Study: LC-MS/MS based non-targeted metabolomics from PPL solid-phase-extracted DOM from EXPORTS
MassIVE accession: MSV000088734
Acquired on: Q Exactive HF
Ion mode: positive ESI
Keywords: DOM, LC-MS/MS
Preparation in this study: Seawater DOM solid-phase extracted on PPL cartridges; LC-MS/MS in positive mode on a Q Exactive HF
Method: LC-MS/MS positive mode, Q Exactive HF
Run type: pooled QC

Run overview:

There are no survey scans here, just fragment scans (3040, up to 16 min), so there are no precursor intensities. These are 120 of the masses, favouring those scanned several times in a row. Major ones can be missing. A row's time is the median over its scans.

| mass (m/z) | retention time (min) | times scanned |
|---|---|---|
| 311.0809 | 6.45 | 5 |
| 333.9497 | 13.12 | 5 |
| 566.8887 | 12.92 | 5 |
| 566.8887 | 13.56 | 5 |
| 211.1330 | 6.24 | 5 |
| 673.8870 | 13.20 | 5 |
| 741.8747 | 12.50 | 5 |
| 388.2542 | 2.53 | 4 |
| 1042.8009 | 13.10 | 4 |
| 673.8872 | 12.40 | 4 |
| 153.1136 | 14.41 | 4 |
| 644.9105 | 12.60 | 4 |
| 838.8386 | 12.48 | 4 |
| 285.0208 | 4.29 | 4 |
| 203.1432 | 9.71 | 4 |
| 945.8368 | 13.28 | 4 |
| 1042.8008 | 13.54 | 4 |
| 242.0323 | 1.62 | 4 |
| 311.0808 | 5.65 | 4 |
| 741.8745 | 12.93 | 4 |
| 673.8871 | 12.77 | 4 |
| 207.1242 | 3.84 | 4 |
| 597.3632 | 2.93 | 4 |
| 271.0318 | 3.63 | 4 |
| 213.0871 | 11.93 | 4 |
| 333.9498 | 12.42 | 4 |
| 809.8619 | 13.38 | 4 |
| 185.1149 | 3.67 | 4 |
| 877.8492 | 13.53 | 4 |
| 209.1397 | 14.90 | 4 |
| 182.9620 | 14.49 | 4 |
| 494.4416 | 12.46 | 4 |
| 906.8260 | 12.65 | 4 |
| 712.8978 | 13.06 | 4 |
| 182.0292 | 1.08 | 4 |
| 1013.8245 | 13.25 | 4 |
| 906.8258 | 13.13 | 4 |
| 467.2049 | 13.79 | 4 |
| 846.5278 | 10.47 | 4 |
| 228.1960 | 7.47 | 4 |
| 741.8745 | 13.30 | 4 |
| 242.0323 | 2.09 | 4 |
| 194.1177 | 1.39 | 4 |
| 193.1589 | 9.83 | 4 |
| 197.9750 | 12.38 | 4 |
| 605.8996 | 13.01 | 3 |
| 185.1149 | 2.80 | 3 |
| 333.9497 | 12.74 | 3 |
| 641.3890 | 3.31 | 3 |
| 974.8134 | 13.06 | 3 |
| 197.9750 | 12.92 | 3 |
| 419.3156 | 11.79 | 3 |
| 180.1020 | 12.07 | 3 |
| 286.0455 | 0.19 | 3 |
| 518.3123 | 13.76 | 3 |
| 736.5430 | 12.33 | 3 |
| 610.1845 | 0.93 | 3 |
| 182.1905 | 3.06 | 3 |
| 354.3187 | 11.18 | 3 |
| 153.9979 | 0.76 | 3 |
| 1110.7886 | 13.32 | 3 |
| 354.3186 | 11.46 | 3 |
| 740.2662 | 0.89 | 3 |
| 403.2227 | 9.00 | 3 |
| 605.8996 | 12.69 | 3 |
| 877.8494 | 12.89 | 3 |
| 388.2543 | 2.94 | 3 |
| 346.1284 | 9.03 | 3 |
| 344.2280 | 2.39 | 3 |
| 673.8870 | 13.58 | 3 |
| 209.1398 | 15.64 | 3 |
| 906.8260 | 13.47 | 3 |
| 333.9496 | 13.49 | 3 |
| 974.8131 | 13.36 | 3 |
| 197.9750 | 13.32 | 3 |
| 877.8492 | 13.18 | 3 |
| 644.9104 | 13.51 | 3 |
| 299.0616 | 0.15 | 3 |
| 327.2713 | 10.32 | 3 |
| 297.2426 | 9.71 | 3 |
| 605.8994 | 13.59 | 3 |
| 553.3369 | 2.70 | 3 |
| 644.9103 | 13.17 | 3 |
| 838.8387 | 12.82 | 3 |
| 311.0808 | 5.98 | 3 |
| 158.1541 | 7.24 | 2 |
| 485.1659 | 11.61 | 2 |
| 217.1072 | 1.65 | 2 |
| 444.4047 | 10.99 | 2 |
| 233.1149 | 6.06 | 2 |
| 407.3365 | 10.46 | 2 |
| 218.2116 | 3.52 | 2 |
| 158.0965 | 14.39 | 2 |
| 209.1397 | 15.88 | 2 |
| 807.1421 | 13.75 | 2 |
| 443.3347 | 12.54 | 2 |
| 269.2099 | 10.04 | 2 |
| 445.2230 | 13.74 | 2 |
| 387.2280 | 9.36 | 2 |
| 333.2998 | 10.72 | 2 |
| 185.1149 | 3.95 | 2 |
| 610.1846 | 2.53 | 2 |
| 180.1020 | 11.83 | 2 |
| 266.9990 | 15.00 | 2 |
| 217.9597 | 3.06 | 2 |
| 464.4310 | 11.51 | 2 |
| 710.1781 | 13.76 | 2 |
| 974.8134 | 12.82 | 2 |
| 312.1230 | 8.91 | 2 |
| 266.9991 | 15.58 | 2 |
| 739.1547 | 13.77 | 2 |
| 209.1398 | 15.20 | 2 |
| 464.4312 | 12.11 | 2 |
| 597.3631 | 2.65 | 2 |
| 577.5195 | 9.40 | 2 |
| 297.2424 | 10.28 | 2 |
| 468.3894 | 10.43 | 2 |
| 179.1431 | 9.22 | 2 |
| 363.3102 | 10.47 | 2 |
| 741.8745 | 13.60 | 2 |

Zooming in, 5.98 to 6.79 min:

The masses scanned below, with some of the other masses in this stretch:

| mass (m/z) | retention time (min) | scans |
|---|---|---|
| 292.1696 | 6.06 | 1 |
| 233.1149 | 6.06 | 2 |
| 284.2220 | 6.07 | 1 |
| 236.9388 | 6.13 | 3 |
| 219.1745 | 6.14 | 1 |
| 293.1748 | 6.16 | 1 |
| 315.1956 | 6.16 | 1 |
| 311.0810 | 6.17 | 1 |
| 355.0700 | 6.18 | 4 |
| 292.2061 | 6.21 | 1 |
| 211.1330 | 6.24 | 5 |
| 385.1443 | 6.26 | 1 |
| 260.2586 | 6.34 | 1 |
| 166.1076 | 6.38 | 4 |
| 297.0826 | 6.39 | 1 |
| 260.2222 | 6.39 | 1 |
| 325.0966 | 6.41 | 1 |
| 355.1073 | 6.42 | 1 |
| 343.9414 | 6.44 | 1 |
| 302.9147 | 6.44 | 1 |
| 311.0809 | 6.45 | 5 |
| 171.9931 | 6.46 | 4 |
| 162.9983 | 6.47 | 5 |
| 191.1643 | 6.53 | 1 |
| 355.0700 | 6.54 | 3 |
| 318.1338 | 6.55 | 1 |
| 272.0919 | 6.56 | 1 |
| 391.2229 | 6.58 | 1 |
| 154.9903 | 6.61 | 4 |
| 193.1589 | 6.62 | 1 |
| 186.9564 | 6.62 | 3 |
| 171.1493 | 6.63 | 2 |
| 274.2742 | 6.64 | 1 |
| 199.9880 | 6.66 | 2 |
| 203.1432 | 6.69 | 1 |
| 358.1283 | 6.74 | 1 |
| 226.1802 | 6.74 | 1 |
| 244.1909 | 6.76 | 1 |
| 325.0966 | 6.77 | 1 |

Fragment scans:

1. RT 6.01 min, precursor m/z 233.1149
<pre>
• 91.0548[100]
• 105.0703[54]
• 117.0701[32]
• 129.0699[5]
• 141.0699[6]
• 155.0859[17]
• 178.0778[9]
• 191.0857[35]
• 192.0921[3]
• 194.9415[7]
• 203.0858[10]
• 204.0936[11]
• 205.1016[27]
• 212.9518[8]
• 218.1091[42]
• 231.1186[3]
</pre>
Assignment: C12H18NaO3+; most likely C12H18O3 as [M+Na]+. No structure assigned. A better scan would help confirm this. (p = 0.72).
Fragment ions: 155.0859 C12H11+ | 141.0699 C11H9+ | 129.0699 C10H9+ | 117.0701 C9H9+ | 105.0703 C8H9+ (C4H9NaO3 lost) | 91.0548 C7H7+ (C5H11NaO3 lost)

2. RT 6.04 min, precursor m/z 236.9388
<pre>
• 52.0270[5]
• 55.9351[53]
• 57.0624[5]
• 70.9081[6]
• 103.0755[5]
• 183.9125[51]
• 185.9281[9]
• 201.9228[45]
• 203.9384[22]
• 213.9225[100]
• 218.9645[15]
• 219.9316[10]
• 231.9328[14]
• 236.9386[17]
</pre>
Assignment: Likely inorganic or metal-containing ion. (p = 0.80)

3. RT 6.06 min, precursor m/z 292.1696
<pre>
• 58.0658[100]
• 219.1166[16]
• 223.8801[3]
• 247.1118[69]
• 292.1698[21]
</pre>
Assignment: [M+H]+ of C20H21NO; best candidate, uncertain: Cotriptyline, CN(C)CC(=O)C=C1c2ccccc2CCc2ccccc21. (p = 0.52). Class: Dibenzocycloheptenes.
Fragment ions: 292.1698 C20H22NO+ precursor | 247.1118 C18H15O+ (C2H7N lost) | 219.1166 C17H15+ (C3H7NO lost) | 58.0658 C3H8N+
Chance of each structure for C20H21NO [M+H]+: Cotriptyline, CN(C)CC(=O)C=C1c2ccccc2CCc2ccccc21 0.52 | 2-(2,5-diphenylfuran-3-yl)-N,N-dimethylethanamine, CN(C)CCc1cc(-c2ccccc2)oc1-c1ccccc1 0.24 | not listed 0.24

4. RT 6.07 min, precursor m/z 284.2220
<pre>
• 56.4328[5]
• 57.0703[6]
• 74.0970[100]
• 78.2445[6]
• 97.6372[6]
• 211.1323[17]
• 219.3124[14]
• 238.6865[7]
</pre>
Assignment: Ion formula C16H30NO3+; adduct and structure open. (p = 0.91).
Fragment ions: 74.0970 C4H12N+ | 57.0703 C4H9+

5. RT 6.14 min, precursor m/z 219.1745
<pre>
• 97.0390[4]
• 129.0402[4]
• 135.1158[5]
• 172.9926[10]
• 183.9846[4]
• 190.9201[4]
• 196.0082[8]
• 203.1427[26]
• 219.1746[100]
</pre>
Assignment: Ion formula probably C15H23O+.

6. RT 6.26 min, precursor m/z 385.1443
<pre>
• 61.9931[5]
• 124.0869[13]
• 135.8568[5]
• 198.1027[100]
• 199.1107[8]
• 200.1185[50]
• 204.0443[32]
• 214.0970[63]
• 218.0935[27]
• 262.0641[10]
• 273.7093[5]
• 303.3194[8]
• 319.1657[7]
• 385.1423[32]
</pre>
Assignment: C18H21N6O2S+; most likely C18H20N6O2S as [M+H]+. No structure assigned. (p = 0.96). Class: Benzene and substituted derivatives.
Fragment ions: 385.1423 C18H21N6O2S+ precursor | 262.0641 C10H10N6OS+• | 218.0935 C11H12N3O2+ (C7H9N3S lost) | 214.0970 C10H10N6+• | 200.1185 C12H14N3+ (C6H7N3O2S lost) | 124.0869 C6H10N3+
Chance of each structure for C18H20N6O2S [M+H]+: Cc1cc(C)nc(Nc2ccc(S(=O)(=O)Nc3nc(C)cc(C)n3)cc2)n1 (in silico) 0.23 | not listed 0.77

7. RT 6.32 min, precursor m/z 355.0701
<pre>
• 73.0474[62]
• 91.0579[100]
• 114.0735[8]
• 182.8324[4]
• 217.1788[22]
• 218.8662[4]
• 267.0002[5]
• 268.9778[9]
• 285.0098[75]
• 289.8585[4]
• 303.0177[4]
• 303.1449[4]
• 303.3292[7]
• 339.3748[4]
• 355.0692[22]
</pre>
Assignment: Likely siloxane background ion. (p = 0.95)

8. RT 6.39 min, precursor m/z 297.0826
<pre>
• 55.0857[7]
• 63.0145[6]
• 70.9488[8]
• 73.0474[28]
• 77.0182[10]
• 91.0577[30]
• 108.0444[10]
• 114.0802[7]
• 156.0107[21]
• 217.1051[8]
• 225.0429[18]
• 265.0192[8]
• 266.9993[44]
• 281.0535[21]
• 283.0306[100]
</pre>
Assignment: Probably not a sample metabolite as such: iron adduct ion, FeC10H25O4S+. (p = 0.68)

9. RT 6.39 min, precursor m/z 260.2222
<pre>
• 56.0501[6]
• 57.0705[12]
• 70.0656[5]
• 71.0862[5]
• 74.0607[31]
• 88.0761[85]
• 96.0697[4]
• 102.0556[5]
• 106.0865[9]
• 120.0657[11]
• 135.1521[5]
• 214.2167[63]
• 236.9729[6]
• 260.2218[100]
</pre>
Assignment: C14H30NO3+; most likely C14H29NO3 as [M+H]+. No structure assigned. (p = 0.97). Class: Carboxylic acids and derivatives.
Fragment ions: 260.2218 C14H30NO3+ precursor | 214.2167 C13H28NO+ (CH2O2 lost) | 120.0657 C4H10NO3+ (C10H20 lost) | 106.0865 C4H12NO2+ (C10H18O lost) | 102.0556 C4H8NO2+ (C10H22O lost) | 88.0761 C4H10NO+ (C10H20O2 lost) | 74.0607 C3H8NO+ (C11H22O2 lost) | 71.0862 C5H11+ (C9H19NO3 lost) | 70.0656 C4H8N+ (C10H22O3 lost) | 57.0705 C4H9+ | 56.0501 C3H6N+
Chance of each structure for C14H29NO3 [M+H]+: CCCCCCCCCCN(CCO)CC(=O)O (in silico) 0.07 | CCCCCCCCCCNC(C(=O)O)C(C)O 0.04 | not listed 0.89

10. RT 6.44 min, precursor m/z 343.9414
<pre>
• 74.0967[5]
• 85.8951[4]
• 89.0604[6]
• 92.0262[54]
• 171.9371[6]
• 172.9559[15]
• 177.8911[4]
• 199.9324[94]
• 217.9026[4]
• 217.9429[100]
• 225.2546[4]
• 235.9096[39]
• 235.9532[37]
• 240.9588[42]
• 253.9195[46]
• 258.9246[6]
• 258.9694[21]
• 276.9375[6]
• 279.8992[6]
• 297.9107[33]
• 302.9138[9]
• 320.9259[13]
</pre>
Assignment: Likely inorganic or metal-containing ion. (p = 0.80)

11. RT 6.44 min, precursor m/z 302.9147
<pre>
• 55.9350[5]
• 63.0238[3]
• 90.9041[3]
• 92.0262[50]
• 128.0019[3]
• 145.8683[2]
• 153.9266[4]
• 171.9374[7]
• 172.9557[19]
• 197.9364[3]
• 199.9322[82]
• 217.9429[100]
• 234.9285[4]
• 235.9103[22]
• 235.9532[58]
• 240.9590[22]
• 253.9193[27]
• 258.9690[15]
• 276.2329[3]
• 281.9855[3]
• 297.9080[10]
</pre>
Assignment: Likely inorganic or metal-containing ion. (p = 0.80)

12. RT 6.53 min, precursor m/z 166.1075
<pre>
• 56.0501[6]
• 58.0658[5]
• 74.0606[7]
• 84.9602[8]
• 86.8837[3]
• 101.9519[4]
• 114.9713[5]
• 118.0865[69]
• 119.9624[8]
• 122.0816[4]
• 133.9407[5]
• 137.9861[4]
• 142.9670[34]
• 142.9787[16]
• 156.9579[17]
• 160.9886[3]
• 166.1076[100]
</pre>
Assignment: Ion formula C6H16NO4+; adduct and structure open.

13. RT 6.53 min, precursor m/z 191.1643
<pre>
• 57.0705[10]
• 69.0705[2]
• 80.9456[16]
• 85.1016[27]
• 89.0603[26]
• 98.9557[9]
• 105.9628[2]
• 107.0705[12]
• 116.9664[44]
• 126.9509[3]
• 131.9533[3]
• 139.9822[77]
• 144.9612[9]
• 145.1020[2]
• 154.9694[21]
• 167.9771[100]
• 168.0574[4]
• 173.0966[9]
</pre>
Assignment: Likely inorganic or metal-containing ion. (p = 0.80)

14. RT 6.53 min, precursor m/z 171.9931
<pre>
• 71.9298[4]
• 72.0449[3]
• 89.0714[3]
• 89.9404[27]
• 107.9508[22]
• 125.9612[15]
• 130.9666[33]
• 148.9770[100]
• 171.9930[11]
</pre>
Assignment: Likely inorganic or metal-containing ion. (p = 0.80)

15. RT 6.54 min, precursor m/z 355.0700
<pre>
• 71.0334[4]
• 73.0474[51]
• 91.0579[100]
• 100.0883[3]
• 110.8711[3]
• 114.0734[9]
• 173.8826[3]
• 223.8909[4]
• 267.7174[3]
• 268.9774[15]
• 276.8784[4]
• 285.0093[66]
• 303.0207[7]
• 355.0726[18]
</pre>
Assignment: Likely siloxane background ion. (p = 0.95)

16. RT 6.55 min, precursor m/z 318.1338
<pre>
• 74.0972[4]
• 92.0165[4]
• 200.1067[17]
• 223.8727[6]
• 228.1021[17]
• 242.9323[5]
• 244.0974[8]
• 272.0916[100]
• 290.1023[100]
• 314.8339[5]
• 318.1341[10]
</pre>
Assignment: C17H20NO5+; most likely C17H19NO5 as [M+H]+. No structure assigned. (p = 0.85).
Fragment ions: 318.1341 C17H20NO5+ precursor | 290.1023 C15H16NO5+ (C2H4 lost) | 272.0916 C15H14NO4+ (C2H6O lost) | 244.0974 C14H14NO3+ (C3H6O2 lost) | 228.1021 C14H14NO2+ (C3H6O3 lost) | 200.1067 C13H14NO+ (C4H6O4 lost) | 74.0972 C4H12N+

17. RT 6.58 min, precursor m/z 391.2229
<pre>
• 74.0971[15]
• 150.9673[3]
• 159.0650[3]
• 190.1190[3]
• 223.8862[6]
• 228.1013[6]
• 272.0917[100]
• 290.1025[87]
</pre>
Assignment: Ranked ion formulas (unconfirmed): C21H31N2O5+, score 0.17. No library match.

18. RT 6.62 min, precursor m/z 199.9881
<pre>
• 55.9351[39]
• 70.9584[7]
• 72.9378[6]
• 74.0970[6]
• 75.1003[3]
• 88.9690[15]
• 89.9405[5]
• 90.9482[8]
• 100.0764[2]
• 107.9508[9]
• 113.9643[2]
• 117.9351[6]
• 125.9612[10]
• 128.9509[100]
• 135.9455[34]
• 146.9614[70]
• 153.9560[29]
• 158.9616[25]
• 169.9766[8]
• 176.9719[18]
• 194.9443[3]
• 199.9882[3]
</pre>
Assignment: Likely inorganic or metal-containing ion. (p = 0.80)

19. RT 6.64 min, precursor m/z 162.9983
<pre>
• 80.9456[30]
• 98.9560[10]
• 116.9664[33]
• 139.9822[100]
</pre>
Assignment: Likely inorganic or metal-containing ion. (p = 0.80)

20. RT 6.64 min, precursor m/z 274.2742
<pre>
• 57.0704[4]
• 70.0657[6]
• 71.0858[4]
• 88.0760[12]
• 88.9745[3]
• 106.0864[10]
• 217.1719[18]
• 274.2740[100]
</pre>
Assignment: Ion formula C16H36NO2+; adduct and structure open. (p = 1.00).
Fragment ions: 274.2740 C16H36NO2+ precursor | 106.0864 C4H12NO2+ (C12H24 lost) | 88.0760 C4H10NO+ (C12H26O lost) | 71.0858 C5H11+ | 70.0657 C4H8N+ | 57.0704 C4H9+

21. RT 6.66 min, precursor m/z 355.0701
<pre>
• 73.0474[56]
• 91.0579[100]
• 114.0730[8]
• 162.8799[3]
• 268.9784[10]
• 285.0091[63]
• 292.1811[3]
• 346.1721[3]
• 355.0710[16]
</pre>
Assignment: Likely siloxane background ion. (p = 0.95)

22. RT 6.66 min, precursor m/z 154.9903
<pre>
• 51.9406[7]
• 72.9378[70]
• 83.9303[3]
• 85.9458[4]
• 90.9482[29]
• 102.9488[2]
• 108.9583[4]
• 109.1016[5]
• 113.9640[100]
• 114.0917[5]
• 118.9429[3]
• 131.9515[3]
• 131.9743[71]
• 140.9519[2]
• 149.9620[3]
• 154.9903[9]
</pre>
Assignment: Likely inorganic or metal-containing ion. (p = 0.80)

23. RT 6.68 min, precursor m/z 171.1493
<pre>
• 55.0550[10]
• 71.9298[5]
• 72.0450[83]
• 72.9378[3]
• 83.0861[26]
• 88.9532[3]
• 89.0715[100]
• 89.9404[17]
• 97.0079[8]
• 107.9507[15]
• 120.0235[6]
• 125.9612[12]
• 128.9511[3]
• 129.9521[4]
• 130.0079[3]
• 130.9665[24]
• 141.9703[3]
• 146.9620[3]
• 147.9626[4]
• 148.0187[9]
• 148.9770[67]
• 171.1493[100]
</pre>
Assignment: Tentatively 3-Cyclohexyl-1,1-dimethylurea, CN(C)C(=O)NC1CCCCC1 or a related isomer (C9H18N2O, [M+H]+). (p = 0.57).
Fragment ions: 171.1493 C9H19N2O+ precursor | 89.0715 C3H9N2O+ (C6H10 lost) | 83.0861 C6H11+ (C3H8N2O lost) | 72.0450 C3H6NO+ (C6H13N lost) | 55.0550 C4H7+ (C5H12N2O lost)
Chance of each structure for C9H18N2O [M+H]+: 3-Cyclohexyl-1,1-dimethylurea, CN(C)C(=O)NC1CCCCC1 0.49 | not listed 0.51

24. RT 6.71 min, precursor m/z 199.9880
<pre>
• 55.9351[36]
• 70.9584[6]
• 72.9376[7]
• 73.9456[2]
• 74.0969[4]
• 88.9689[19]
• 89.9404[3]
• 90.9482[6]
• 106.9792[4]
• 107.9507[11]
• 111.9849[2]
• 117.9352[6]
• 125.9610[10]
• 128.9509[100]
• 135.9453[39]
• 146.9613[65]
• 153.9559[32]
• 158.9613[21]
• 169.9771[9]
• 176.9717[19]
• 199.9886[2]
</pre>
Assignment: Likely inorganic or metal-containing ion. (p = 0.80)

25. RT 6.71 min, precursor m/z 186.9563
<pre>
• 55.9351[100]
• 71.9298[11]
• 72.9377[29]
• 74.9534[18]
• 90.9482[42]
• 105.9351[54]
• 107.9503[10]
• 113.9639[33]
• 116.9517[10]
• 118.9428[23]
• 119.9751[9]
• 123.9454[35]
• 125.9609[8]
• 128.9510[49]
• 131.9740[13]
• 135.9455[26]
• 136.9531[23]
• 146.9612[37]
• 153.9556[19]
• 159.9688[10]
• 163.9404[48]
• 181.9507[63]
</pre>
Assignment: Likely inorganic or metal-containing ion. (p = 0.80)

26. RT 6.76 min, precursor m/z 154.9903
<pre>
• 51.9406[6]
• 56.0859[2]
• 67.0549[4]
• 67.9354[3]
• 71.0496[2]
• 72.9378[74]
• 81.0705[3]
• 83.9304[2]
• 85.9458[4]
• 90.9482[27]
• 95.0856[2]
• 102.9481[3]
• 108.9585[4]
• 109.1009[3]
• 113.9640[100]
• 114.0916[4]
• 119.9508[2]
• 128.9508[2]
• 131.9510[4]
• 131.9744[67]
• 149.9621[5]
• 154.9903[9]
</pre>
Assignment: Likely inorganic or metal-containing ion. (p = 0.80)

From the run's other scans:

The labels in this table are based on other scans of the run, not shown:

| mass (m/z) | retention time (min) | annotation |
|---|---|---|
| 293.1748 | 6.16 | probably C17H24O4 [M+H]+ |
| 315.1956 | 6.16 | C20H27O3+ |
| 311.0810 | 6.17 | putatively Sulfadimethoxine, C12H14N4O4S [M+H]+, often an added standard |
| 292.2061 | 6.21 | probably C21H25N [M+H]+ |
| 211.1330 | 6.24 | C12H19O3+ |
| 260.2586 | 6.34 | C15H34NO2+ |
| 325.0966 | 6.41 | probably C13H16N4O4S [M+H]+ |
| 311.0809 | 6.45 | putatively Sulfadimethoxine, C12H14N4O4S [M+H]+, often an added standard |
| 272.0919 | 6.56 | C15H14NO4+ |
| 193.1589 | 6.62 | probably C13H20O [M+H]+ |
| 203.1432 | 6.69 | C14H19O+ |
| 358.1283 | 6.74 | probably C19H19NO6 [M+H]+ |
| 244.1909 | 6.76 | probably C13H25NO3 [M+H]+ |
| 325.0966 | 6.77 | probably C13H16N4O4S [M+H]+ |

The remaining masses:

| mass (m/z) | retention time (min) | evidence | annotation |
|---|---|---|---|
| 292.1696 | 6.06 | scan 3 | tentatively Cotriptyline, C20H21NO [M+H]+ |
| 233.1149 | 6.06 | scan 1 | probably C12H18O3 [M+Na]+ |
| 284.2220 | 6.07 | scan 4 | C16H30NO3+ |
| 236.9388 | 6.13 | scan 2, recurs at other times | probably an inorganic or metal-containing ion (perhaps background, or a peak's tail) |
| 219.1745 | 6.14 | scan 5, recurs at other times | tentatively C15H23O+ (perhaps background, or a peak's tail) |
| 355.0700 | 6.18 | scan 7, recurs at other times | probably a siloxane background ion (perhaps background, or a peak's tail) |
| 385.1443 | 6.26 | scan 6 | probably C18H20N6O2S [M+H]+ |
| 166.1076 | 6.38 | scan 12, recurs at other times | probably C6H16NO4+ (perhaps background, or a peak's tail) |
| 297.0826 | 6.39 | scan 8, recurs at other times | probably an iron adduct ion (perhaps background, or a peak's tail) |
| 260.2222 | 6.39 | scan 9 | probably C14H29NO3 [M+H]+ |
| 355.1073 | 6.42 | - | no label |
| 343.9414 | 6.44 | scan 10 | probably an inorganic or metal-containing ion |
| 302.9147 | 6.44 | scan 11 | probably an inorganic or metal-containing ion |
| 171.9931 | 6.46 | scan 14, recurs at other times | probably an inorganic or metal-containing ion (perhaps background, or a peak's tail) |
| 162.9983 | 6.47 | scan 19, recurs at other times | probably an inorganic or metal-containing ion (perhaps background, or a peak's tail) |
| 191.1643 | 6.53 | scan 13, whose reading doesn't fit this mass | no label |
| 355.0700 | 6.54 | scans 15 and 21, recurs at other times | probably a siloxane background ion (perhaps background, or a peak's tail) |
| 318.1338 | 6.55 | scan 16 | probably C17H19NO5 [M+H]+ |
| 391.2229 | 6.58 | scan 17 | no label |
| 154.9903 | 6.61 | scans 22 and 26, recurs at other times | probably an inorganic or metal-containing ion (perhaps background, or a peak's tail) |
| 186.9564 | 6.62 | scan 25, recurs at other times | probably an inorganic or metal-containing ion (perhaps background, or a peak's tail) |
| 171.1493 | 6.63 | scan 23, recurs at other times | tentatively 3-Cyclohexyl-1,1-dimethylurea or an isomer, C9H18N2O [M+H]+ (perhaps background, or a peak's tail) |
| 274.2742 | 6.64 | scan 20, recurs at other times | C16H36NO2+ (perhaps background, or a peak's tail) |
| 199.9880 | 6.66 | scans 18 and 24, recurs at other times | probably an inorganic or metal-containing ion (perhaps background, or a peak's tail) |
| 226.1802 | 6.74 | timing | probably [M+H-H2O]+ of the molecule that gives 244.1909 (C13H25NO3) |

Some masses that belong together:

- At 6.76 min, 2 masses probably come from one molecule, C13H25NO3: 244.1909 [M+H]+ and 226.1802 [M+H-H2O]+.